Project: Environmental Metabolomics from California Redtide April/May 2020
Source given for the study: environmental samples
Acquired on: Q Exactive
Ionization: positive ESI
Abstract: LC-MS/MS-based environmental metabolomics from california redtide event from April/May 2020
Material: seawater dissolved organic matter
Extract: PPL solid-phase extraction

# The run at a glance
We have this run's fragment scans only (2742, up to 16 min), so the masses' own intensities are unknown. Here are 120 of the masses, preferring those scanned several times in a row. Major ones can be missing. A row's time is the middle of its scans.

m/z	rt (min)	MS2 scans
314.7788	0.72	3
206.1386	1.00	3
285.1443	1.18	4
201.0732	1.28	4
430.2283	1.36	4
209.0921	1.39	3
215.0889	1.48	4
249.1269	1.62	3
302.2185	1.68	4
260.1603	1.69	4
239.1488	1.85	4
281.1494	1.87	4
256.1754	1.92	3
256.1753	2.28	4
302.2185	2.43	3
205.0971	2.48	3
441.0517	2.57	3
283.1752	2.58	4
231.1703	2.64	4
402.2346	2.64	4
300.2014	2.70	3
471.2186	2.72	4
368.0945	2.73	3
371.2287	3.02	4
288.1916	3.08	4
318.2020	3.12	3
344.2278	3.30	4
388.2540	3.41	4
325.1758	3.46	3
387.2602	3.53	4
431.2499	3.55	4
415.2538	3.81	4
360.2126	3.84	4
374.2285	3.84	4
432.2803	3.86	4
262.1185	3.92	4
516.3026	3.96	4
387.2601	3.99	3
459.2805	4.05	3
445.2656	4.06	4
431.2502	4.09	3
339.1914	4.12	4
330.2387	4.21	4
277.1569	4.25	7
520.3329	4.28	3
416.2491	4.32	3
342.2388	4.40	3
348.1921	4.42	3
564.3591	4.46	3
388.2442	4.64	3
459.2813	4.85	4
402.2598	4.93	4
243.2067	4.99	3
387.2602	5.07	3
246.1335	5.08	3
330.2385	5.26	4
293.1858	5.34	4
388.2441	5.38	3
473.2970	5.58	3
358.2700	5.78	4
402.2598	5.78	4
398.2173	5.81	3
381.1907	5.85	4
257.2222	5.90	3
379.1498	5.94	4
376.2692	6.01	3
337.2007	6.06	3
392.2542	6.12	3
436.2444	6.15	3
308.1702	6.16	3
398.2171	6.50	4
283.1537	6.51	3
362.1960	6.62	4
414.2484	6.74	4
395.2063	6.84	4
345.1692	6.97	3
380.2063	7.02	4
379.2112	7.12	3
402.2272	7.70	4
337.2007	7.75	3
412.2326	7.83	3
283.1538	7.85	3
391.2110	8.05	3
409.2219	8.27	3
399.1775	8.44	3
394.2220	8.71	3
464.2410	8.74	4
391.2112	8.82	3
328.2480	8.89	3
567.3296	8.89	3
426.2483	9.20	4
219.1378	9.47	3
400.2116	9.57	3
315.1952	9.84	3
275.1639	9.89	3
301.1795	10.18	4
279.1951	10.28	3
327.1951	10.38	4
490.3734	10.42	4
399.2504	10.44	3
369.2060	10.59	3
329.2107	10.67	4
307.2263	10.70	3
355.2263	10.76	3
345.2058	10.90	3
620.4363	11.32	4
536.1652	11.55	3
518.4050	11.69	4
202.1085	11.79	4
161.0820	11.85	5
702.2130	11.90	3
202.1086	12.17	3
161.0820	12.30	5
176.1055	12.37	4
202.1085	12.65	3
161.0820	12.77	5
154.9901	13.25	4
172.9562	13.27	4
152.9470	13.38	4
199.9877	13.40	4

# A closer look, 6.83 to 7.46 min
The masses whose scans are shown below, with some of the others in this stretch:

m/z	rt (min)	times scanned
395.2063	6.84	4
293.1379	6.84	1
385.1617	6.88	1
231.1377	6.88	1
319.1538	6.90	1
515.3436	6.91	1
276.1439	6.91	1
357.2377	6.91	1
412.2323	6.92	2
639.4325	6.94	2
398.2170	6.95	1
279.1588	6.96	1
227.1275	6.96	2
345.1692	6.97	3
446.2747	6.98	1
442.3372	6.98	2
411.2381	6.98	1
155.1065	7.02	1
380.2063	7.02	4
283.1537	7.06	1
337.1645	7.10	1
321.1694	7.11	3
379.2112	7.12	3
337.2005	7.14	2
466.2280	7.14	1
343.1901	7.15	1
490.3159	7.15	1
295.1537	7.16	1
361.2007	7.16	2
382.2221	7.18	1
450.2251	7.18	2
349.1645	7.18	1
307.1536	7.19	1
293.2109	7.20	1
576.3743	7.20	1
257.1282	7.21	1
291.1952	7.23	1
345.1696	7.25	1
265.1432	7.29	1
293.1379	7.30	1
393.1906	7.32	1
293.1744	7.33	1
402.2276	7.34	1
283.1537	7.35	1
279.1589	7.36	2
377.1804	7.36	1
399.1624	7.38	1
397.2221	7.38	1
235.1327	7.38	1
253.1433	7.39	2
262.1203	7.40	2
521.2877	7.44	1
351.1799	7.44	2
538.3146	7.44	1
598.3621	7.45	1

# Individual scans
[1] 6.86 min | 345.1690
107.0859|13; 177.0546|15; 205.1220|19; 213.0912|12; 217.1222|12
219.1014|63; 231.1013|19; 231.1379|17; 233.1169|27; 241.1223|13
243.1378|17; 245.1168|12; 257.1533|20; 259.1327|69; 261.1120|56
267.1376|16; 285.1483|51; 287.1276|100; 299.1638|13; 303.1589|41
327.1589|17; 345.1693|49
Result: Composition C20H25O5+; not identified further. (p = 1.00).
Peak formulas, by exact mass:
  345.1693 C20H25O5+ (precursor)
  327.1589 C20H23O4+
  303.1589 C18H23O4+
  299.1638 C19H23O3+
  287.1276 C17H19O4+
  285.1483 C18H21O3+
  267.1376 C18H19O2+
  261.1120 C15H17O4+
  259.1327 C16H19O3+
  257.1533 C17H21O2+
  245.1168 C15H17O3+
  243.1378 C16H19O2+
  241.1223 C16H17O2+
  233.1169 C14H17O3+
  231.1379 C15H19O2+
  231.1013 C14H15O3+
  219.1014 C13H15O3+
  217.1222 C14H17O2+
  213.0912 C14H13O2+
  205.1220 C13H17O2+
  177.0546 C10H9O3+
  107.0859 C8H11+

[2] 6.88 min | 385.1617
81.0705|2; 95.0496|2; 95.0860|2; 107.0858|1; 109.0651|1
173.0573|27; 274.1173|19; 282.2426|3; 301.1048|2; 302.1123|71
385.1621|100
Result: Likely formula C20H26O6 ([M+Na]+, ion C20H26NaO6+). (p = 0.92).
Peak formulas, by exact mass:
  385.1621 C20H26NaO6+ (precursor)
  302.1123 C15H19NaO5+•
  274.1173 C14H19NaO4+•
  173.0573 C9H10NaO2+

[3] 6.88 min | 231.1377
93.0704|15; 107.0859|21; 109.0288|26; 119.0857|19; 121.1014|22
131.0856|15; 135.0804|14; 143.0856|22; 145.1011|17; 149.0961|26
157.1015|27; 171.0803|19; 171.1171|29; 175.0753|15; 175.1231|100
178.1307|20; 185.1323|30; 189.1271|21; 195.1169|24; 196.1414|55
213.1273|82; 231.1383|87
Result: Composition C15H19O2+; not identified further. (p = 1.00).
Peak formulas, by exact mass:
  231.1383 C15H19O2+ (precursor)
  213.1273 C15H17O+
  195.1169 C15H15+
  189.1271 C13H17O+
  185.1323 C14H17+
  175.0753 C11H11O2+
  171.1171 C13H15+
  171.0803 C12H11O+
  157.1015 C12H13+
  143.0856 C11H11+
  119.0857 C9H11+
  109.0288 C6H5O2+
  107.0859 C8H11+
  93.0704 C7H9+

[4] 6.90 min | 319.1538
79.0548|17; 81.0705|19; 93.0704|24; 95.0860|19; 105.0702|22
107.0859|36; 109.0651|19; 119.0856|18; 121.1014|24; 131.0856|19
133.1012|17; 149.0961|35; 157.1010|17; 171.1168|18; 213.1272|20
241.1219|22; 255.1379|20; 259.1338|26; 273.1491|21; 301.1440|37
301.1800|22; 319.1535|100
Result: Composition C18H23O5+; not identified further. (p = 0.99).
Peak formulas, by exact mass:
  319.1535 C18H23O5+ (precursor)
  301.1440 C18H21O4+
  273.1491 C17H21O3+
  259.1338 C16H19O3+
  255.1379 C17H19O2+
  241.1219 C16H17O2+
  213.1272 C15H17O+
  171.1168 C13H15+
  157.1010 C12H13+
  119.0856 C9H11+
  109.0651 C7H9O+
  107.0859 C8H11+
  105.0702 C8H9+
  95.0860 C7H11+
  93.0704 C7H9+
  81.0705 C6H9+
  79.0548 C6H7+

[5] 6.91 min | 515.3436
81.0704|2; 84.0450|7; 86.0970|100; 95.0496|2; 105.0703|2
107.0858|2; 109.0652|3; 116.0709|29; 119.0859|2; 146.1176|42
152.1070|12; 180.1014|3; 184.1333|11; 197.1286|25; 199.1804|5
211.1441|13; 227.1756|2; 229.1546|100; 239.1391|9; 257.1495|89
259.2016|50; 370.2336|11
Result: Likely formula C25H46N4O7 ([M+H]+, ion C25H47N4O7+). (p = 0.98). Class: Polypeptides.
Peak formulas, by exact mass:
  370.2336 C18H32N3O5+
  259.2016 C13H27N2O3+
  257.1495 C12H21N2O4+
  239.1391 C12H19N2O3+
  229.1546 C11H21N2O3+
  211.1441 C11H19N2O2+
  199.1804 C11H23N2O+
  197.1286 C10H17N2O2+
  184.1333 C10H18NO2+
  152.1070 C9H14NO+
  146.1176 C7H16NO2+
  116.0709 C5H10NO2+
  86.0970 C5H12N+
  84.0450 C4H6NO+

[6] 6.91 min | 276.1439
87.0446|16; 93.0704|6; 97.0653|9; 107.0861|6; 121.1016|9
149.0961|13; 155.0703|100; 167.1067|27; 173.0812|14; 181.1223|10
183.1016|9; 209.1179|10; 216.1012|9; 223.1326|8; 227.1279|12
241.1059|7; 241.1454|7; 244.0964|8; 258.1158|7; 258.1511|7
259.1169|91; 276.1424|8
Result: Likely formula C12H18O6 ([M+NH4]+, ion C12H22NO6+). (p = 0.97).
Peak formulas, by exact mass:
  276.1424 C12H22NO6+ (precursor)
  259.1169 C12H19O6+
  183.1016 C10H15O3+
  181.1223 C11H17O2+
  173.0812 C8H13O4+
  167.1067 C10H15O2+
  155.0703 C8H11O3+
  107.0861 C8H11+
  97.0653 C6H9O+
  93.0704 C7H9+
  87.0446 C4H7O2+

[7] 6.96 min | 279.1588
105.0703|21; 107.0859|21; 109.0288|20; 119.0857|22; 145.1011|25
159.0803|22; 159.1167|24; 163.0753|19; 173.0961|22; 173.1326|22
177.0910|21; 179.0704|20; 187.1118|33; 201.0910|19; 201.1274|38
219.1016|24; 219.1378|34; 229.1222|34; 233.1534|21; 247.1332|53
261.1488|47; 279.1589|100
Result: Likely formula C16H22O4 ([M+H]+, ion C16H23O4+). (p = 0.88).
Peak formulas, by exact mass:
  279.1589 C16H23O4+ (precursor)
  261.1488 C16H21O3+
  247.1332 C15H19O3+
  233.1534 C15H21O2+
  229.1222 C15H17O2+
  219.1378 C14H19O2+
  219.1016 C13H15O3+
  201.1274 C14H17O+
  201.0910 C13H13O2+
  187.1118 C13H15O+
  179.0704 C10H11O3+
  177.0910 C11H13O2+
  173.1326 C13H17+
  173.0961 C12H13O+
  163.0753 C10H11O2+
  159.1167 C12H15+
  159.0803 C11H11O+
  119.0857 C9H11+
  109.0288 C6H5O2+
  107.0859 C8H11+
  105.0703 C8H9+

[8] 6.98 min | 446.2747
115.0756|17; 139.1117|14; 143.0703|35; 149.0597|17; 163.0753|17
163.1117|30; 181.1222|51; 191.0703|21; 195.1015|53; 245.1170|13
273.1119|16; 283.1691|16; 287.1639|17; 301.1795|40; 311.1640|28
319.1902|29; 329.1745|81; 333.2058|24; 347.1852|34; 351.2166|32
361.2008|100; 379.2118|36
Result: Likely formula C22H36O8 ([M+NH4]+, ion C22H40NO8+). (p = 0.93).
Peak formulas, by exact mass:
  379.2118 C21H31O6+
  361.2008 C21H29O5+
  351.2166 C20H31O5+
  347.1852 C20H27O5+
  333.2058 C20H29O4+
  329.1745 C20H25O4+
  319.1902 C19H27O4+
  301.1795 C19H25O3+
  283.1691 C19H23O2+
  245.1170 C15H17O3+
  195.1015 C11H15O3+
  191.0703 C11H11O3+
  181.1222 C11H17O2+
  163.1117 C11H15O+
  163.0753 C10H11O2+
  149.0597 C9H9O2+
  143.0703 C7H11O3+
  139.1117 C9H15O+
  115.0756 C6H11O2+

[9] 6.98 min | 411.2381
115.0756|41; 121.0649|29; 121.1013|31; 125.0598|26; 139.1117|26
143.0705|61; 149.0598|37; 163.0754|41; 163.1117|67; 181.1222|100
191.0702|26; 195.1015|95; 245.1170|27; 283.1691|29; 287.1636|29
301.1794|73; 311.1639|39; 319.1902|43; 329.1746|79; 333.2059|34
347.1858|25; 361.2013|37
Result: Comes out with scan 8, and together they fit one molecule, C22H36O8, as [M+NH4]+ there and [M+H-H2O]+ here. The ion is then C22H35O7+.
Peak formulas, by exact mass:
  361.2013 C21H29O5+
  347.1858 C20H27O5+
  333.2059 C20H29O4+
  329.1746 C20H25O4+
  319.1902 C19H27O4+
  311.1639 C20H23O3+
  301.1794 C19H25O3+
  283.1691 C19H23O2+
  195.1015 C11H15O3+
  191.0702 C11H11O3+
  181.1222 C11H17O2+
  163.1117 C11H15O+
  163.0754 C10H11O2+
  149.0598 C9H9O2+
  143.0705 C7H11O3+
  139.1117 C9H15O+
  125.0598 C7H9O2+
  121.0649 C8H9O+
  115.0756 C6H11O2+

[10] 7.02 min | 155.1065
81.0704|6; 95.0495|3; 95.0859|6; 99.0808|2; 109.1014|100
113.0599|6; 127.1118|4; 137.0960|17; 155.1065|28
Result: Likely formula C9H14O2 ([M+H]+, ion C9H15O2+). (p = 0.97).
Structure candidates for C9H14O2 [M+H]+, most likely first:
  2-nonen-4-olide, CCCCCC1C=CC(=O)O1 43%
  2-butan-2-yl-2,3-dihydropyran-6-one, CCC(C)C1CC=CC(=O)O1 5%
  2-butyl-3-methyl-2H-furan-5-one, CCCCC1OC(=O)C=C1C 3%
  something else 49%
Peak formulas, by exact mass:
  155.1065 C9H15O2+ (precursor)
  137.0960 C9H13O+
  113.0599 C6H9O2+
  109.1014 C8H13+
  95.0859 C7H11+
  81.0704 C6H9+

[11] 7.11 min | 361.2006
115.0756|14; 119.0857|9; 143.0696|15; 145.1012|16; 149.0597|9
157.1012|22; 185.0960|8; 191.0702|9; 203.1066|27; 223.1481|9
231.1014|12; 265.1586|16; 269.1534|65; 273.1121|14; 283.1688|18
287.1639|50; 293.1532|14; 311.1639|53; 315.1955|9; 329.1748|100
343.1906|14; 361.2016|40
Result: Composition C21H29O5+; not identified further. (p = 1.00).
Peak formulas, by exact mass:
  361.2016 C21H29O5+ (precursor)
  343.1906 C21H27O4+
  329.1748 C20H25O4+
  315.1955 C20H27O3+
  311.1639 C20H23O3+
  293.1532 C20H21O2+
  287.1639 C18H23O3+
  283.1688 C19H23O2+
  273.1121 C16H17O4+
  269.1534 C18H21O2+
  265.1586 C19H21O+
  231.1014 C14H15O3+
  223.1481 C17H19+
  203.1066 C13H15O2+
  191.0702 C11H11O3+
  185.0960 C13H13O+
  157.1012 C12H13+
  149.0597 C9H9O2+
  143.0696 C7H11O3+
  119.0857 C9H11+
  115.0756 C6H11O2+

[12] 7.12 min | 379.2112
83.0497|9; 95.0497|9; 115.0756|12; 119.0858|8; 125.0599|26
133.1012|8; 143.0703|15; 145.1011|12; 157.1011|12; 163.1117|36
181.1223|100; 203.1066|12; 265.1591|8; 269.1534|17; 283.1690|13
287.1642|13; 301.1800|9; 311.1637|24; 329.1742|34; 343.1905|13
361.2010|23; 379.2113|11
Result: Composition C21H31O6+; not identified further. (p = 1.00).
Peak formulas, by exact mass:
  379.2113 C21H31O6+ (precursor)
  361.2010 C21H29O5+
  343.1905 C21H27O4+
  329.1742 C20H25O4+
  311.1637 C20H23O3+
  301.1800 C19H25O3+
  287.1642 C18H23O3+
  283.1690 C19H23O2+
  269.1534 C18H21O2+
  265.1591 C19H21O+
  203.1066 C13H15O2+
  181.1223 C11H17O2+
  163.1117 C11H15O+
  157.1011 C12H13+
  143.0703 C7H11O3+
  125.0599 C7H9O2+
  119.0858 C9H11+
  115.0756 C6H11O2+
  95.0497 C6H7O+
  83.0497 C5H7O+

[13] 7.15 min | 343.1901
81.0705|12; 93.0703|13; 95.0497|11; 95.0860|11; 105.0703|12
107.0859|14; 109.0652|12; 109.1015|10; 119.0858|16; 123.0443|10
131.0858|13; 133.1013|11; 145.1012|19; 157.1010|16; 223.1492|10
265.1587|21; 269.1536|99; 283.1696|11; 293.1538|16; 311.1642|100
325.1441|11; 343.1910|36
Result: Composition C21H27O4+; not identified further. (p = 1.00).
Peak formulas, by exact mass:
  343.1910 C21H27O4+ (precursor)
  311.1642 C20H23O3+
  293.1538 C20H21O2+
  283.1696 C19H23O2+
  269.1536 C18H21O2+
  265.1587 C19H21O+
  223.1492 C17H19+
  157.1010 C12H13+
  123.0443 C7H7O2+
  119.0858 C9H11+
  109.1015 C8H13+
  109.0652 C7H9O+
  107.0859 C8H11+
  105.0703 C8H9+
  95.0860 C7H11+
  95.0497 C6H7O+
  93.0703 C7H9+
  81.0705 C6H9+

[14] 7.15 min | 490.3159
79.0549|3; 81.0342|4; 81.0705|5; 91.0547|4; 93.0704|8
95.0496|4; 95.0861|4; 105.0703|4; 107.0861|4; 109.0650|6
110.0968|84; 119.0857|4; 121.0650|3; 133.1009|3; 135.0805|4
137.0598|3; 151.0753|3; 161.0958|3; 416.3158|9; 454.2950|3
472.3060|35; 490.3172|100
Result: Composition C28H44NO6+; not identified further. (p = 1.00).
Peak formulas, by exact mass:
  490.3172 C28H44NO6+ (precursor)
  472.3060 C28H42NO5+
  416.3158 C26H42NO3+
  119.0857 C9H11+
  110.0968 C7H12N+
  109.0650 C7H9O+
  107.0861 C8H11+
  105.0703 C8H9+
  95.0861 C7H11+
  95.0496 C6H7O+
  93.0704 C7H9+
  91.0547 C7H7+
  81.0705 C6H9+
  81.0342 C5H5O+

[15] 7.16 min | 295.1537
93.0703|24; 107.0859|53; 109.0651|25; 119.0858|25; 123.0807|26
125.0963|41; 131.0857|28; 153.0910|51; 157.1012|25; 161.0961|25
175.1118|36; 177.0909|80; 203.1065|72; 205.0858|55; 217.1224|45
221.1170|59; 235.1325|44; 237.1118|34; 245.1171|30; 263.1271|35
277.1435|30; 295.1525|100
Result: Composition C16H23O5+; not identified further. (p = 1.00).
Peak formulas, by exact mass:
  295.1525 C16H23O5+ (precursor)
  277.1435 C16H21O4+
  263.1271 C15H19O4+
  245.1171 C15H17O3+
  237.1118 C13H17O4+
  235.1325 C14H19O3+
  221.1170 C13H17O3+
  217.1224 C14H17O2+
  205.0858 C12H13O3+
  203.1065 C13H15O2+
  177.0909 C11H13O2+
  175.1118 C12H15O+
  161.0961 C11H13O+
  157.1012 C12H13+
  153.0910 C9H13O2+
  125.0963 C8H13O+
  119.0858 C9H11+
  109.0651 C7H9O+
  107.0859 C8H11+
  93.0703 C7H9+

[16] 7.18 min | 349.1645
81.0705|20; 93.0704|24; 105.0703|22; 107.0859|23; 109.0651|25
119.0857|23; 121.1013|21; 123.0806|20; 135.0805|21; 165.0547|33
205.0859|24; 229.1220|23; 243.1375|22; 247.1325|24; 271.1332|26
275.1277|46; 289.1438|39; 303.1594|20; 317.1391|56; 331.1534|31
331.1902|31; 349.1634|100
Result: Composition C19H25O6+; not identified further. (p = 1.00).
Structure candidates for C19H26O7 [M+H-H2O]+, most likely first:
  Diacetoxyscirpenol, CC(=O)OCC12CCC(C)=CC1OC1C(O)C(OC(C)=O)C2(C)C12CO2 12%
  something else 88%
Peak formulas, by exact mass:
  349.1634 C19H25O6+ (precursor)
  331.1534 C19H23O5+
  317.1391 C18H21O5+
  303.1594 C18H23O4+
  289.1438 C17H21O4+
  275.1277 C16H19O4+
  271.1332 C17H19O3+
  247.1325 C15H19O3+
  243.1375 C16H19O2+
  229.1220 C15H17O2+
  205.0859 C12H13O3+
  165.0547 C9H9O3+
  119.0857 C9H11+
  109.0651 C7H9O+
  107.0859 C8H11+
  105.0703 C8H9+
  93.0704 C7H9+
  81.0705 C6H9+

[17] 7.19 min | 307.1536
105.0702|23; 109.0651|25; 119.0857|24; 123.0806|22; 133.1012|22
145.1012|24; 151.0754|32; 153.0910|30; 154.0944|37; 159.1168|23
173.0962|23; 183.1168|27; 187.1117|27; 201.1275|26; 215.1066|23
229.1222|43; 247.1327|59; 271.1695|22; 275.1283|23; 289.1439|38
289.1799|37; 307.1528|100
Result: Composition C17H23O5+; not identified further. (p = 1.00).
Structure candidates for C17H22O5 [M+H]+, most likely first:
  Tenulin, CC1CC2OC(=O)C3(C)C2C(OC3(C)O)C2(C)C(=O)C=CC12 12%
  something else 88%
Peak formulas, by exact mass:
  307.1528 C17H23O5+ (precursor)
  289.1439 C17H21O4+
  275.1283 C16H19O4+
  247.1327 C15H19O3+
  229.1222 C15H17O2+
  215.1066 C14H15O2+
  201.1275 C14H17O+
  187.1117 C13H15O+
  183.1168 C14H15+
  173.0962 C12H13O+
  159.1168 C12H15+
  153.0910 C9H13O2+
  151.0754 C9H11O2+
  119.0857 C9H11+
  109.0651 C7H9O+
  105.0702 C8H9+

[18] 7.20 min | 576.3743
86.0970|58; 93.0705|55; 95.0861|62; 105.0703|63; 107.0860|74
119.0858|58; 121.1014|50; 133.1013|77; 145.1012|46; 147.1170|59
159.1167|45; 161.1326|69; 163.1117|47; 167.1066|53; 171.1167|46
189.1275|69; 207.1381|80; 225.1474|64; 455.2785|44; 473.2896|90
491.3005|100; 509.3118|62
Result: Best ion formula, uncertain: C29H54NO10+. (p = 0.54).
Peak formulas, by exact mass:
  509.3118 C28H45O8+
  491.3005 C28H43O7+
  473.2896 C28H41O6+
  207.1381 C13H19O2+
  189.1275 C13H17O+
  171.1167 C13H15+
  167.1066 C10H15O2+
  163.1117 C11H15O+
  161.1326 C12H17+
  159.1167 C12H15+
  147.1170 C11H15+
  119.0858 C9H11+
  107.0860 C8H11+
  105.0703 C8H9+
  95.0861 C7H11+
  93.0705 C7H9+
  86.0970 C5H12N+

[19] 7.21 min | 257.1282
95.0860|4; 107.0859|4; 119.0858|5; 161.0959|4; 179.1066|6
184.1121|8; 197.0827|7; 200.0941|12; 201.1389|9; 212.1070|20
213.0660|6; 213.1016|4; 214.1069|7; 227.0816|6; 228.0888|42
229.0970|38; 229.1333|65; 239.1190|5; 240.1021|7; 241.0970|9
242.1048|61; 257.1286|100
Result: Composition C15H17N2O2+; not identified further. (p = 1.00).
Peak formulas, by exact mass:
  257.1286 C15H17N2O2+ (precursor)
  242.1048 C14H14N2O2+•
  241.0970 C14H13N2O2+
  240.1021 C15H14NO2+
  239.1190 C15H15N2O+
  229.1333 C14H17N2O+
  229.0970 C13H13N2O2+
  228.0888 C13H12N2O2+•
  227.0816 C13H11N2O2+
  213.1016 C13H13N2O+
  213.0660 C12H9N2O2+
  212.1070 C14H14NO+
  201.1389 C13H17N2+
  200.0941 C12H12N2O+•
  184.1121 C13H14N+
  179.1066 C11H15O2+
  161.0959 C11H13O+
  119.0858 C9H11+
  107.0859 C8H11+
  95.0860 C7H11+

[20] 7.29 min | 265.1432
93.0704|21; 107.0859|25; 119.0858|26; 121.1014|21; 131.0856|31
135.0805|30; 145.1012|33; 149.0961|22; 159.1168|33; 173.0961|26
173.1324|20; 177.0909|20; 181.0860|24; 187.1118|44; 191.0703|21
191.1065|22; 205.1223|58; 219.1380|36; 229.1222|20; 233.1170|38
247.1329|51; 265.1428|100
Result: Composition C15H21O4+; not identified further. (p = 1.00).
Peak formulas, by exact mass:
  265.1428 C15H21O4+ (precursor)
  247.1329 C15H19O3+
  233.1170 C14H17O3+
  229.1222 C15H17O2+
  219.1380 C14H19O2+
  205.1223 C13H17O2+
  191.1065 C12H15O2+
  191.0703 C11H11O3+
  187.1118 C13H15O+
  181.0860 C10H13O3+
  177.0909 C11H13O2+
  173.1324 C13H17+
  173.0961 C12H13O+
  159.1168 C12H15+
  119.0858 C9H11+
  107.0859 C8H11+
  93.0704 C7H9+

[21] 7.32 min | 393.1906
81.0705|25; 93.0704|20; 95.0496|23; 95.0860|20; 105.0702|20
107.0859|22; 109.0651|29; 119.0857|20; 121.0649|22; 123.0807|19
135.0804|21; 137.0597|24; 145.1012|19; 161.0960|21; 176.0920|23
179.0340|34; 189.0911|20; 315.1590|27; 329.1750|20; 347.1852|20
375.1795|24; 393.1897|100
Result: Composition C21H29O7+; not identified further. (p = 0.99).
Peak formulas, by exact mass:
  393.1897 C21H29O7+ (precursor)
  375.1795 C21H27O6+
  347.1852 C20H27O5+
  329.1750 C20H25O4+
  315.1590 C19H23O4+
  189.0911 C12H13O2+
  179.0340 C9H7O4+
  161.0960 C11H13O+
  137.0597 C8H9O2+
  121.0649 C8H9O+
  119.0857 C9H11+
  109.0651 C7H9O+
  107.0859 C8H11+
  105.0702 C8H9+
  95.0860 C7H11+
  95.0496 C6H7O+
  93.0704 C7H9+
  81.0705 C6H9+

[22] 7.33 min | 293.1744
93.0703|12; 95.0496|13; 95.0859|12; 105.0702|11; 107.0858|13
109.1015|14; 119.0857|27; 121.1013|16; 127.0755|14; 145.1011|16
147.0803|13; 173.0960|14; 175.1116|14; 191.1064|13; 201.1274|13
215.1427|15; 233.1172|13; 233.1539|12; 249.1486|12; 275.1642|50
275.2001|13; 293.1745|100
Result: Composition C17H25O4+; not identified further. (p = 1.00).
Peak formulas, by exact mass:
  293.1745 C17H25O4+ (precursor)
  275.1642 C17H23O3+
  249.1486 C15H21O3+
  233.1539 C15H21O2+
  233.1172 C14H17O3+
  215.1427 C15H19O+
  201.1274 C14H17O+
  191.1064 C12H15O2+
  175.1116 C12H15O+
  173.0960 C12H13O+
  147.0803 C10H11O+
  127.0755 C7H11O2+
  119.0857 C9H11+
  109.1015 C8H13+
  107.0858 C8H11+
  105.0702 C8H9+
  95.0859 C7H11+
  95.0496 C6H7O+
  93.0703 C7H9+

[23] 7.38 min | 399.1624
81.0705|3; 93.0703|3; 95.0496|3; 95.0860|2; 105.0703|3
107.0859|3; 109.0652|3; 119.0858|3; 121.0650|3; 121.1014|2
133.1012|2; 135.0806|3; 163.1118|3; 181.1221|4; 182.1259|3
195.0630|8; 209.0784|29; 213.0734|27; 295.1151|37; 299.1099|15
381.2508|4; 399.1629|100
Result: Likely formula C17H28O9 ([M+Na]+, ion C17H28NaO9+). (p = 0.98). Class: Carboxylic acids and derivatives.
Structure candidates for C17H28O9 [M+Na]+, most likely first:
  COC(=O)CC(C)OC(=O)CC(C)OC(=O)CC(C)OC(=O)CC(C)O (in silico) 15%
  something else 85%
Peak formulas, by exact mass:
  399.1629 C17H28NaO9+ (precursor)
  299.1099 C12H20NaO7+
  295.1151 C13H20NaO6+
  213.0734 C8H14NaO5+
  209.0784 C9H14NaO4+
  195.0630 C8H12NaO4+
  181.1221 C11H17O2+
  163.1118 C11H15O+
  121.0650 C8H9O+
  119.0858 C9H11+
  109.0652 C7H9O+
  107.0859 C8H11+
  105.0703 C8H9+
  95.0860 C7H11+
  95.0496 C6H7O+
  93.0703 C7H9+
  81.0705 C6H9+

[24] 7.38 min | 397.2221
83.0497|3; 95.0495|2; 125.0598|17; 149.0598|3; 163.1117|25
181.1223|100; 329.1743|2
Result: Best ion formula, uncertain: C21H33O7+. (p = 0.77).
Peak formulas, by exact mass:
  181.1223 C11H17O2+
  163.1117 C11H15O+
  125.0598 C7H9O2+

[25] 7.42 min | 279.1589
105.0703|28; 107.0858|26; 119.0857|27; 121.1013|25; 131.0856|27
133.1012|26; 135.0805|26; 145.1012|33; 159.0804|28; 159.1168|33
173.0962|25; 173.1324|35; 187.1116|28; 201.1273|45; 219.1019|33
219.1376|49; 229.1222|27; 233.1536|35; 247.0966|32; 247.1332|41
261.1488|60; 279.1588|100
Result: Composition C16H23O4+; not identified further. (p = 1.00).
Peak formulas, by exact mass:
  279.1588 C16H23O4+ (precursor)
  261.1488 C16H21O3+
  247.1332 C15H19O3+
  233.1536 C15H21O2+
  229.1222 C15H17O2+
  219.1376 C14H19O2+
  219.1019 C13H15O3+
  201.1273 C14H17O+
  187.1116 C13H15O+
  173.1324 C13H17+
  173.0962 C12H13O+
  159.1168 C12H15+
  159.0804 C11H11O+
  119.0857 C9H11+
  107.0858 C8H11+
  105.0703 C8H9+

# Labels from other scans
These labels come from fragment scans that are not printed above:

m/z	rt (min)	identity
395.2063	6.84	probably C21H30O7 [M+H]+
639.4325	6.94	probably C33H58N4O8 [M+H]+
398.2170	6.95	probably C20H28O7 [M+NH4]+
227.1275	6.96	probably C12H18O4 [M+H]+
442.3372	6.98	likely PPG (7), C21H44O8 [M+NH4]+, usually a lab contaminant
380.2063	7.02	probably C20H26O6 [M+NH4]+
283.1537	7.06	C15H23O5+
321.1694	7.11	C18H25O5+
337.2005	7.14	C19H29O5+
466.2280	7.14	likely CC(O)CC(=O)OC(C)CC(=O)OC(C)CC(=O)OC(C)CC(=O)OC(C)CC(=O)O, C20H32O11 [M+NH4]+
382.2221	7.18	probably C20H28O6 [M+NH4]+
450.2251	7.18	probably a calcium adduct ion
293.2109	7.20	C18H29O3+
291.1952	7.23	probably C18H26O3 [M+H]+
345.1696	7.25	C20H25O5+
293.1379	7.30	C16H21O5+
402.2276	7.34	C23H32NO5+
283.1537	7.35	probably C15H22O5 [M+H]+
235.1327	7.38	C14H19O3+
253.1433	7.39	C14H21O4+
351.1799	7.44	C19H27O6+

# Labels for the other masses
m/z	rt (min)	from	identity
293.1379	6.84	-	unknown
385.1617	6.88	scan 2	probably C20H26O6 [M+Na]+
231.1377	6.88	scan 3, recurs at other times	C15H19O2+ (perhaps background, or a peak's tail)
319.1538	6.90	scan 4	C18H23O5+
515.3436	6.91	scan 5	probably C25H46N4O7 [M+H]+
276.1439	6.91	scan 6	probably C12H18O6 [M+NH4]+
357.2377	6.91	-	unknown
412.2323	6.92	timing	probably [M+NH4]+ of the molecule that gives 395.2063 (C21H30O7)
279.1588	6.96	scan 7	probably C16H22O4 [M+H]+
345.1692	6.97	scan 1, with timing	probably [M+H-2H2O]+ of the molecule that gives 398.2170 (C20H28O7)
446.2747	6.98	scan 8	probably C22H36O8 [M+NH4]+
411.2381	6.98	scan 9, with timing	probably [M+H-H2O]+ of the molecule that gives 446.2747 (C22H36O8)
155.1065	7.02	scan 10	probably C9H14O2 [M+H]+
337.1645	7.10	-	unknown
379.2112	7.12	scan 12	C21H31O6+
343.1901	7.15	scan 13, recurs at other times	C21H27O4+ (perhaps background, or a peak's tail)
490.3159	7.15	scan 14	C28H44NO6+
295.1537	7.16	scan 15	C16H23O5+
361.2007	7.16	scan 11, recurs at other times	C21H29O5+ (perhaps background, or a peak's tail)
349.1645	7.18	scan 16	C19H25O6+
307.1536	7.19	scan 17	C17H23O5+
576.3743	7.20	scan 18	tentatively C29H54NO10+
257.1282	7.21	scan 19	C15H17N2O2+
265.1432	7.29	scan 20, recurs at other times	C15H21O4+ (perhaps background, or a peak's tail)
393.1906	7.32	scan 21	C21H29O7+
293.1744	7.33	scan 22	C17H25O4+
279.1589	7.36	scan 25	C16H23O4+
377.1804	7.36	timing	probably [M+H]+ of the molecule that gives 399.1624 (C17H28O9)
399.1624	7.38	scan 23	probably C17H28O9 [M+Na]+
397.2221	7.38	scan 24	tentatively C21H33O7+
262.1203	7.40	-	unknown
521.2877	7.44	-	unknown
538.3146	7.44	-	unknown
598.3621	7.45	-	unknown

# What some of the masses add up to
- At 6.84 min, 2 masses probably come from one molecule, C21H30O7: 395.2063 [M+H]+ and 412.2323 [M+NH4]+.
- At 6.95 min, 2 masses probably come from one molecule, C20H28O7: 398.2170 [M+NH4]+ and 345.1692 [M+H-2H2O]+.
- At 6.98 min, 2 masses probably come from one molecule, C22H36O8: 446.2747 [M+NH4]+ and 411.2381 [M+H-H2O]+.
- At 7.38 min, 2 masses probably come from one molecule, C17H28O9: 399.1624 [M+Na]+ and 377.1804 [M+H]+.